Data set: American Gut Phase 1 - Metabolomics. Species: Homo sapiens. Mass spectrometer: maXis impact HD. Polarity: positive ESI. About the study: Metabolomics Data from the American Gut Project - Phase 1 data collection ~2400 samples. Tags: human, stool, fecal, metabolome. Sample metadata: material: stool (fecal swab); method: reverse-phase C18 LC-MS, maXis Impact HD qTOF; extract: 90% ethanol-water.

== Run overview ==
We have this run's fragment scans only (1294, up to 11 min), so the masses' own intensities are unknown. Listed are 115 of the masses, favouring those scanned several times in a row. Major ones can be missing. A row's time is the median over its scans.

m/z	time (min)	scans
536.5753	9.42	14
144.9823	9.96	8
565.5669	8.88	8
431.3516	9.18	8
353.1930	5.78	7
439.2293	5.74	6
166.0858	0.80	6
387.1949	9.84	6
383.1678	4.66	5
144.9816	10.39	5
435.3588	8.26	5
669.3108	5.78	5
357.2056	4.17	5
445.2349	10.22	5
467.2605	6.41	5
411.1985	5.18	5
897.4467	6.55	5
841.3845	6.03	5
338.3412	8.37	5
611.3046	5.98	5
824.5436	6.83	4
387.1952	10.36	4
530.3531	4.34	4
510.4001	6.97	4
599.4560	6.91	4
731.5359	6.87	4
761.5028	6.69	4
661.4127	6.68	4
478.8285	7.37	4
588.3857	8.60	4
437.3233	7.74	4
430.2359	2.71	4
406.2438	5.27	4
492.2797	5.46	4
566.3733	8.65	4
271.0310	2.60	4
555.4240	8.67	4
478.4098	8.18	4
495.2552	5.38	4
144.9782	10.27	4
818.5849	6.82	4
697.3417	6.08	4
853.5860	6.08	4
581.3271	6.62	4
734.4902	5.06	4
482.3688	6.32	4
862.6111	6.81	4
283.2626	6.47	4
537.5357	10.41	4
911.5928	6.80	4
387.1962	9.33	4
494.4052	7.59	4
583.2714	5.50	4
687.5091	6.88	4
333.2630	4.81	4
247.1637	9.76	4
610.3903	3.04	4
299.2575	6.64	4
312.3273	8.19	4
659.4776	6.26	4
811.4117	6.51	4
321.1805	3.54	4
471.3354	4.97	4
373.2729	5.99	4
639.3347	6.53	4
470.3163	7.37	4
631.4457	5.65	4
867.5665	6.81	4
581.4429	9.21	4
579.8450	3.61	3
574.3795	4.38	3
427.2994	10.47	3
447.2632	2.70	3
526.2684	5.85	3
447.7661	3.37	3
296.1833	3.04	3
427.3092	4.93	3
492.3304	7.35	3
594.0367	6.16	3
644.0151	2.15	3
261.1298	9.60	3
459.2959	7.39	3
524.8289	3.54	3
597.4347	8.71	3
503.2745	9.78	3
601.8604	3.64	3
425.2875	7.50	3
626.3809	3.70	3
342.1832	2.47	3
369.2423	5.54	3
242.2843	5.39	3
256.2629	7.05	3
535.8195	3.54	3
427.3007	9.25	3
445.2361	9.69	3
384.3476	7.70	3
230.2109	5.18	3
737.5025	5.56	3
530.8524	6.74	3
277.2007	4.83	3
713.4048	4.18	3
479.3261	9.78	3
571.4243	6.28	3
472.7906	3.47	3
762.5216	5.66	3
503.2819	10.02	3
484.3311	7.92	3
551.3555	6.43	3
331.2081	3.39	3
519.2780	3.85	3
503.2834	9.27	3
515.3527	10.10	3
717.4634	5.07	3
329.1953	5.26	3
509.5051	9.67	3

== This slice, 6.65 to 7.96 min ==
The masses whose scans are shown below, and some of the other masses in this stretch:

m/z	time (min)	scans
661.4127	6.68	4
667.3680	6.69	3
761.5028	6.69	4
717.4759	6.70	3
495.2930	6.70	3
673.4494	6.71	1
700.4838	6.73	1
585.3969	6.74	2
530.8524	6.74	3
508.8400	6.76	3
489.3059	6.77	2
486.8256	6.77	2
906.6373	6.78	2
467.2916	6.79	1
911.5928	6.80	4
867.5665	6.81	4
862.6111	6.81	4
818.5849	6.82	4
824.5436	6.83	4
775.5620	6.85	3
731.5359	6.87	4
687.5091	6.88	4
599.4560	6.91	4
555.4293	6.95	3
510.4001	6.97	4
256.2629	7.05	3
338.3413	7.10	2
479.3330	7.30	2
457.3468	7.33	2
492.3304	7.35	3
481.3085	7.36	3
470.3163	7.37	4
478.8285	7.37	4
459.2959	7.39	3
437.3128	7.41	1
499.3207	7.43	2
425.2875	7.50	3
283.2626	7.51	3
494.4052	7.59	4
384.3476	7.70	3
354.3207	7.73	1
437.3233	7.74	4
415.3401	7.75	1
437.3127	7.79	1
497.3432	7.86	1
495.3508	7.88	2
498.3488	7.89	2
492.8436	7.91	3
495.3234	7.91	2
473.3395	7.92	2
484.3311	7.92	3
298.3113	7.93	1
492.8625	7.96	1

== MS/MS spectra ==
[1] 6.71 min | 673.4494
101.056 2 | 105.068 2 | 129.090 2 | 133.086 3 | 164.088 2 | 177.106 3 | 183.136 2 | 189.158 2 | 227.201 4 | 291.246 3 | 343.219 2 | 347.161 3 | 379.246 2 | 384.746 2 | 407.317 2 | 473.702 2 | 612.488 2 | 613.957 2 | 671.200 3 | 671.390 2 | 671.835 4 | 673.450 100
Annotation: Best ion formula, uncertain: C36H65O11+. This scan alone may not settle the call.

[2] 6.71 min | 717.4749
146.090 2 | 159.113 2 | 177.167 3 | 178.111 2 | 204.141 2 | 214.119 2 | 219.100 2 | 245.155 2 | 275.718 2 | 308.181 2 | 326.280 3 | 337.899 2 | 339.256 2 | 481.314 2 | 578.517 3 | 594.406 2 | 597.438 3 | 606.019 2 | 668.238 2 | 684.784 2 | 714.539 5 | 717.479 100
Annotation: Best ion formula, uncertain: C38H69O12+. This scan alone may not settle the call.

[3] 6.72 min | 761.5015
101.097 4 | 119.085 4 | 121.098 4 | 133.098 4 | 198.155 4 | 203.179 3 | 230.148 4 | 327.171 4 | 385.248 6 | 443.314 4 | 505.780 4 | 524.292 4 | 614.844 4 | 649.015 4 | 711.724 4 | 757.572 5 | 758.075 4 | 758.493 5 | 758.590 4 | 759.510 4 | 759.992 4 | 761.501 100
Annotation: Best ion formula, uncertain: C40H73O13+. This scan alone may not settle the call.

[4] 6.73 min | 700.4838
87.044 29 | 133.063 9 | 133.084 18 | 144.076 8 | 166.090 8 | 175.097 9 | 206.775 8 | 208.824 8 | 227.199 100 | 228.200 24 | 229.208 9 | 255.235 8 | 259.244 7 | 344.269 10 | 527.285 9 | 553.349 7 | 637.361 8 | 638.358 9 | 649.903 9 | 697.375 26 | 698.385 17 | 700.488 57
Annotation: By mass alone: 144.076 C5H10N3O2+, 87.044 C4H7O2+. Formula: undetermined. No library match.

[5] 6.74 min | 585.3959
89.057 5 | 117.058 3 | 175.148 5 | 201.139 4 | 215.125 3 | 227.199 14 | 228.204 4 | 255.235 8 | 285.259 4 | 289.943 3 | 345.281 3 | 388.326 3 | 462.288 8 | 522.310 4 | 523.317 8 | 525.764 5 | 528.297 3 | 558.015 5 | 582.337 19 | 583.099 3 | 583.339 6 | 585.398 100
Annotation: Best ion formula, uncertain: C32H57O9+. This scan alone may not settle the call.

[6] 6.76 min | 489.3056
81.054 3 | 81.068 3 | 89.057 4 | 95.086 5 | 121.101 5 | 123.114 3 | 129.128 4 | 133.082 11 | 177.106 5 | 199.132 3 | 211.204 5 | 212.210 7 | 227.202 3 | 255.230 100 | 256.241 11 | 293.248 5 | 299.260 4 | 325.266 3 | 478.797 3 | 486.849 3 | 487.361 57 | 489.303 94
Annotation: Best ion formula, uncertain: C25H45O9+. The call may need more than this one scan. Confidence 0.72.
Peak formulas, by exact mass: m/z 489.303 precursor; m/z 293.248 C19H33O2+; m/z 255.230 C16H31O2+; m/z 211.204 C14H27O+; m/z 121.101 C9H13+; m/z 95.086 C7H11+

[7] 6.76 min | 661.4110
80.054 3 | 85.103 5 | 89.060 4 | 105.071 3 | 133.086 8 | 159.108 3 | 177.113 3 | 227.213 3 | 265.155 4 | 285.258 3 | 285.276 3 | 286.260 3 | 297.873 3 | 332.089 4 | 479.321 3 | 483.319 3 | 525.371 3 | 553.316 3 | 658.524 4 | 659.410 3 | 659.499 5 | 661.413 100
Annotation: Best ion formula, uncertain: C34H61O12+. This scan alone may not settle the call.

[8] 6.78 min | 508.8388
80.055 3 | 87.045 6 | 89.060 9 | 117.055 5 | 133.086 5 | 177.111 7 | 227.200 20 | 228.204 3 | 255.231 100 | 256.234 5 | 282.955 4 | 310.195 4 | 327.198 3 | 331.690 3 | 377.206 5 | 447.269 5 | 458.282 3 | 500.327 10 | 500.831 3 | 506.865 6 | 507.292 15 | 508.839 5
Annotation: By mass alone: 89.060 C4H9O2+, 87.045 C4H7O2+. Formula: undetermined. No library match.

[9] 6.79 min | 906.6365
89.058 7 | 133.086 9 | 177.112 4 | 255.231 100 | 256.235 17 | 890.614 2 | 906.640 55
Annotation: Likely CCCCCCCCCCCCCC(=O)OCCOCCOCCOCCOCCOCCOCCOCCOCCOCCOCCOCCOCCOCCOCCO or a close isomer (C44H88O17, [M+NH4]+). Confidence 0.77. Class: Fatty Acyls.
Peak formulas, by exact mass: m/z 906.640 precursor; m/z 255.231 C16H31O2+; m/z 177.112 C8H17O4+; m/z 133.086 C6H13O3+

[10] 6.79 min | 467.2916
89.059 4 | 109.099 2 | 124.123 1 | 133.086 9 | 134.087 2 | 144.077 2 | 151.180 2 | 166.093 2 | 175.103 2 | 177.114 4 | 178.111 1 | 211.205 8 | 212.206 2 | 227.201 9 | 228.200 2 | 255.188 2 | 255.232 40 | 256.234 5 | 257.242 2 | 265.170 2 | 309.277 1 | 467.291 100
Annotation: Best ion formula, uncertain: C28H39N2O4+. This scan alone may not settle the call. Confidence 0.78.
Peak formulas, by exact mass: m/z 467.291 precursor; m/z 265.170 C18H21N2+; m/z 255.232 C16H31O2+; m/z 227.201 C14H27O2+; m/z 211.205 C14H27O+

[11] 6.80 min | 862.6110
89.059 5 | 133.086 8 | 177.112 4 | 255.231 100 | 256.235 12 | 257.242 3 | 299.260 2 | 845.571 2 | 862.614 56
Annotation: Likely CCCCCCCCCCCCCC(=O)OCCOCCOCCOCCOCCOCCOCCOCCOCCOCCOCCOCCOCCOCCO or a close isomer (C42H84O16, [M+NH4]+). Confidence 0.78. Class: Fatty Acyls.
Peak formulas, by exact mass: m/z 862.614 precursor; m/z 255.231 C16H31O2+; m/z 177.112 C8H17O4+; m/z 133.086 C6H13O3+; m/z 89.059 C4H9O2+

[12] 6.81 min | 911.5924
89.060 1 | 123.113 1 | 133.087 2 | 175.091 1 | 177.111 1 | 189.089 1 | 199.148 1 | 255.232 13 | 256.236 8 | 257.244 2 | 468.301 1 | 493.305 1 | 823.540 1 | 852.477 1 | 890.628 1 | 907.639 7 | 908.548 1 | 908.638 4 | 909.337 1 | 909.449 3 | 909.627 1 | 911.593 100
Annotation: Comes out with scan 9, and together they fit one molecule, C44H88O17, as [M+NH4]+ there and [M+Na]+ here. Likely CCCCCCCCCCCCCC(=O)OCCOCCOCCOCCOCCOCCOCCOCCOCCOCCOCCOCCOCCOCCOCCO or a close isomer (C44H88O17, [M+Na]+).

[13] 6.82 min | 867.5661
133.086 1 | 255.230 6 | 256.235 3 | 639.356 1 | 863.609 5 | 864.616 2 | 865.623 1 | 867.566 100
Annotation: Appears at about the same time as scan 11, and together they fit one molecule, C42H84O16, as [M+NH4]+ there and [M+Na]+ here. So this ion is probably C42H84NaO16+.

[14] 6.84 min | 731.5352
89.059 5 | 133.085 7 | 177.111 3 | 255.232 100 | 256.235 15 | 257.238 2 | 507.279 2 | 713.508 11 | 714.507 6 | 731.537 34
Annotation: Tentative formulas, best first: C39H76N2O8P+ 0.43. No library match.

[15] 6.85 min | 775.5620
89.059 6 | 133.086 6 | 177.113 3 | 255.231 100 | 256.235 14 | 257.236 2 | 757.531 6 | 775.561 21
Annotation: Best ion formula, uncertain: C39H81O14+. What was isolated is the M+2 isotope of that ion. Confidence 0.66.

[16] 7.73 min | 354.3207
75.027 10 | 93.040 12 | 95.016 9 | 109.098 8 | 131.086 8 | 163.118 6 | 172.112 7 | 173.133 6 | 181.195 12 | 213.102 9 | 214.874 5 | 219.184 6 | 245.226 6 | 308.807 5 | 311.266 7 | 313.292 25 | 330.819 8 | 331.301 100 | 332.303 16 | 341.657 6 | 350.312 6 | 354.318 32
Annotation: By mass alone: 131.086 C10H11+. Formula: undetermined. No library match.

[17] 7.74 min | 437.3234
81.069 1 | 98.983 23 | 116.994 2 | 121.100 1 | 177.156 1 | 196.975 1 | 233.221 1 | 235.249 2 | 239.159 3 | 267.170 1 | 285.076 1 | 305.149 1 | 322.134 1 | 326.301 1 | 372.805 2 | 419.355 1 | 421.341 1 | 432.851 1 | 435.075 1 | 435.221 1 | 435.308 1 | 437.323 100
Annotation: Best ion formula, uncertain: C24H46NaO5+. Another ion of the same compound would help confirm this.

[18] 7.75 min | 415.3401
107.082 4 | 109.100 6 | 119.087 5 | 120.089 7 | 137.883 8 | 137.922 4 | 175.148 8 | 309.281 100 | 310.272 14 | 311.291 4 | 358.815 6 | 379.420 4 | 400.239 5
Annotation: Best ion formula, uncertain: C24H47O5+.

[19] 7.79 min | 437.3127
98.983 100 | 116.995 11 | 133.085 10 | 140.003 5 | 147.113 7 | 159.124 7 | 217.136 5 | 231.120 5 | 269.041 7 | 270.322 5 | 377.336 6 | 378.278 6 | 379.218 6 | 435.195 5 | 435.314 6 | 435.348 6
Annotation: Best ion formula, uncertain: C26H42N2NaO2+. Another ion of the same compound would help confirm this. Confidence 0.75.

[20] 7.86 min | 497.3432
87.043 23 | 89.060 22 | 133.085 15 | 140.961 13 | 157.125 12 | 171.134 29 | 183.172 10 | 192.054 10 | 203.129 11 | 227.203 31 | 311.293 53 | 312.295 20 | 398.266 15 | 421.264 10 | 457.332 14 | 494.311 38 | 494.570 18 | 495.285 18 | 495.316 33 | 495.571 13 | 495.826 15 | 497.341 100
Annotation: Best ion formula, uncertain: C26H50NaO7+. Another ion of the same compound would help confirm this.

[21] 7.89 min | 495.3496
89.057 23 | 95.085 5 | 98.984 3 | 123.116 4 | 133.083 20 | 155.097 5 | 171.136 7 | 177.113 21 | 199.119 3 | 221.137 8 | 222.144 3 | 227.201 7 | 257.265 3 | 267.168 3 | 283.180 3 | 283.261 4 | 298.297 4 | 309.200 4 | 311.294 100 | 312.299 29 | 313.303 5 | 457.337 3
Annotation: Best ion formula, uncertain: C32H47O4+. This scan alone may not settle the call. Confidence 0.70.
Peak formulas, by exact mass: m/z 311.294 C20H39O2+; m/z 227.201 C14H27O2+; m/z 123.116 C9H15+; m/z 95.085 C7H11+

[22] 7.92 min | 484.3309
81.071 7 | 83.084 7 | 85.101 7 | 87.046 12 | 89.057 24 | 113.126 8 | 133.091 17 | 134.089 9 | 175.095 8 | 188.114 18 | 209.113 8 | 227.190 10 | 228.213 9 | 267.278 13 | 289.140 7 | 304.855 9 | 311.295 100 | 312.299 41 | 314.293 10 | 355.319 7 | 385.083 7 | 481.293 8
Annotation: By mass alone: 85.101 C6H13+, 83.084 C6H11+, 81.071 C6H9+. Formula: undetermined. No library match.

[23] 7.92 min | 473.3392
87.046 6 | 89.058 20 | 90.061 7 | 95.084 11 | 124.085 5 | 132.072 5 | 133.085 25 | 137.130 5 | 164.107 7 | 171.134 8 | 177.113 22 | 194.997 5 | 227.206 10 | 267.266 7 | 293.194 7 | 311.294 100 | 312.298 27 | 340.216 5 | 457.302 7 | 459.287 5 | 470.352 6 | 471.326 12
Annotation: Best ion formula, uncertain: C31H46NaO2+. This scan alone may not settle the call.

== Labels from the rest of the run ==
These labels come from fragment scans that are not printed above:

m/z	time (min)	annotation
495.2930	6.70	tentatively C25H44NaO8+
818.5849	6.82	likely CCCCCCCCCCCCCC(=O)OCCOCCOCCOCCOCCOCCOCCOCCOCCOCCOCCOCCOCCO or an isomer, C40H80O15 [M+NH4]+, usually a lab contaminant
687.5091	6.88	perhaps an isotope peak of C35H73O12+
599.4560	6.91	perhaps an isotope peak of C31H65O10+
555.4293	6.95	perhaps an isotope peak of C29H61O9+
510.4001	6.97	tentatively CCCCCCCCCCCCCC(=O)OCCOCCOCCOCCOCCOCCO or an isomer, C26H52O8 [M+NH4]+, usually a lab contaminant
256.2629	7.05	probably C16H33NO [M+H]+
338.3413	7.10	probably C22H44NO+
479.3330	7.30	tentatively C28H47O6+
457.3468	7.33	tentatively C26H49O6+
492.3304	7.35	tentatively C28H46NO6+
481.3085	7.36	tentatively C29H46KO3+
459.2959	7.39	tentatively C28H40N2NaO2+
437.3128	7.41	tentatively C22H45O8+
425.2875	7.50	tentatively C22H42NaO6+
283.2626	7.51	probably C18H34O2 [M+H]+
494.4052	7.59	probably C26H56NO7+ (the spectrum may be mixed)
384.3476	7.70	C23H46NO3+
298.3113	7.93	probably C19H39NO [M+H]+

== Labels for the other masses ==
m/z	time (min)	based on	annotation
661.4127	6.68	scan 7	tentatively C34H61O12+
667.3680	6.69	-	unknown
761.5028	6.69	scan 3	tentatively C40H73O13+
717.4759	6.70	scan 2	tentatively C38H69O12+
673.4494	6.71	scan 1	tentatively C36H65O11+
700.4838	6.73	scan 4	unknown
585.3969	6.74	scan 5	tentatively C32H57O9+
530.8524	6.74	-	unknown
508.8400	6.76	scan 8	unknown
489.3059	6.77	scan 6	tentatively C25H45O9+
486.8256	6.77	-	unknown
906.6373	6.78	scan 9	likely CCCCCCCCCCCCCC(=O)OCCOCCOCCOCCOCCOCCOCCOCCOCCOCCOCCOCCOCCOCCOCCO or an isomer, C44H88O17 [M+NH4]+, usually a lab contaminant
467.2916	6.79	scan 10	tentatively C28H39N2O4+
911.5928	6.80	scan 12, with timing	probably [M+Na]+ of the molecule that gives 906.6373 (C44H88O17), usually a lab contaminant
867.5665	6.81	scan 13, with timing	probably [M+Na]+ of the molecule that gives 862.6111 (C42H84O16), usually a lab contaminant
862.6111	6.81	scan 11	likely CCCCCCCCCCCCCC(=O)OCCOCCOCCOCCOCCOCCOCCOCCOCCOCCOCCOCCOCCOCCO or an isomer, C42H84O16 [M+NH4]+, usually a lab contaminant
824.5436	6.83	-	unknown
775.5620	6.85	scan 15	perhaps an isotope peak of C39H81O14+
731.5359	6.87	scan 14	unknown
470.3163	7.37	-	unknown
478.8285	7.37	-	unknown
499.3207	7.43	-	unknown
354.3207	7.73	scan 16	unknown
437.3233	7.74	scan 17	tentatively C24H46NaO5+
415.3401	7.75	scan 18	tentatively C24H47O5+
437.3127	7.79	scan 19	tentatively C26H42N2NaO2+
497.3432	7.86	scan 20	tentatively C26H50NaO7+
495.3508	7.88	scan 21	tentatively C32H47O4+
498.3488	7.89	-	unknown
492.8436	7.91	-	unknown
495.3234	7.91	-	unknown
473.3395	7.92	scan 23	tentatively C31H46NaO2+
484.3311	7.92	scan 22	unknown
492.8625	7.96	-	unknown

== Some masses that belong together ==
- At 6.78 min, 2 masses probably come from one molecule, likely CCCCCCCCCCCCCC(=O)OCCOCCOCCOCCOCCOCCOCCOCCOCCOCCOCCOCCOCCOCCOCCO or an isomer (C44H88O17), usually a lab contaminant: 906.6373 [M+NH4]+ and 911.5928 [M+Na]+.
- At 6.81 min, 2 masses probably come from one molecule, likely CCCCCCCCCCCCCC(=O)OCCOCCOCCOCCOCCOCCOCCOCCOCCOCCOCCOCCOCCOCCO or an isomer (C42H84O16), usually a lab contaminant: 862.6111 [M+NH4]+ and 867.5665 [M+Na]+.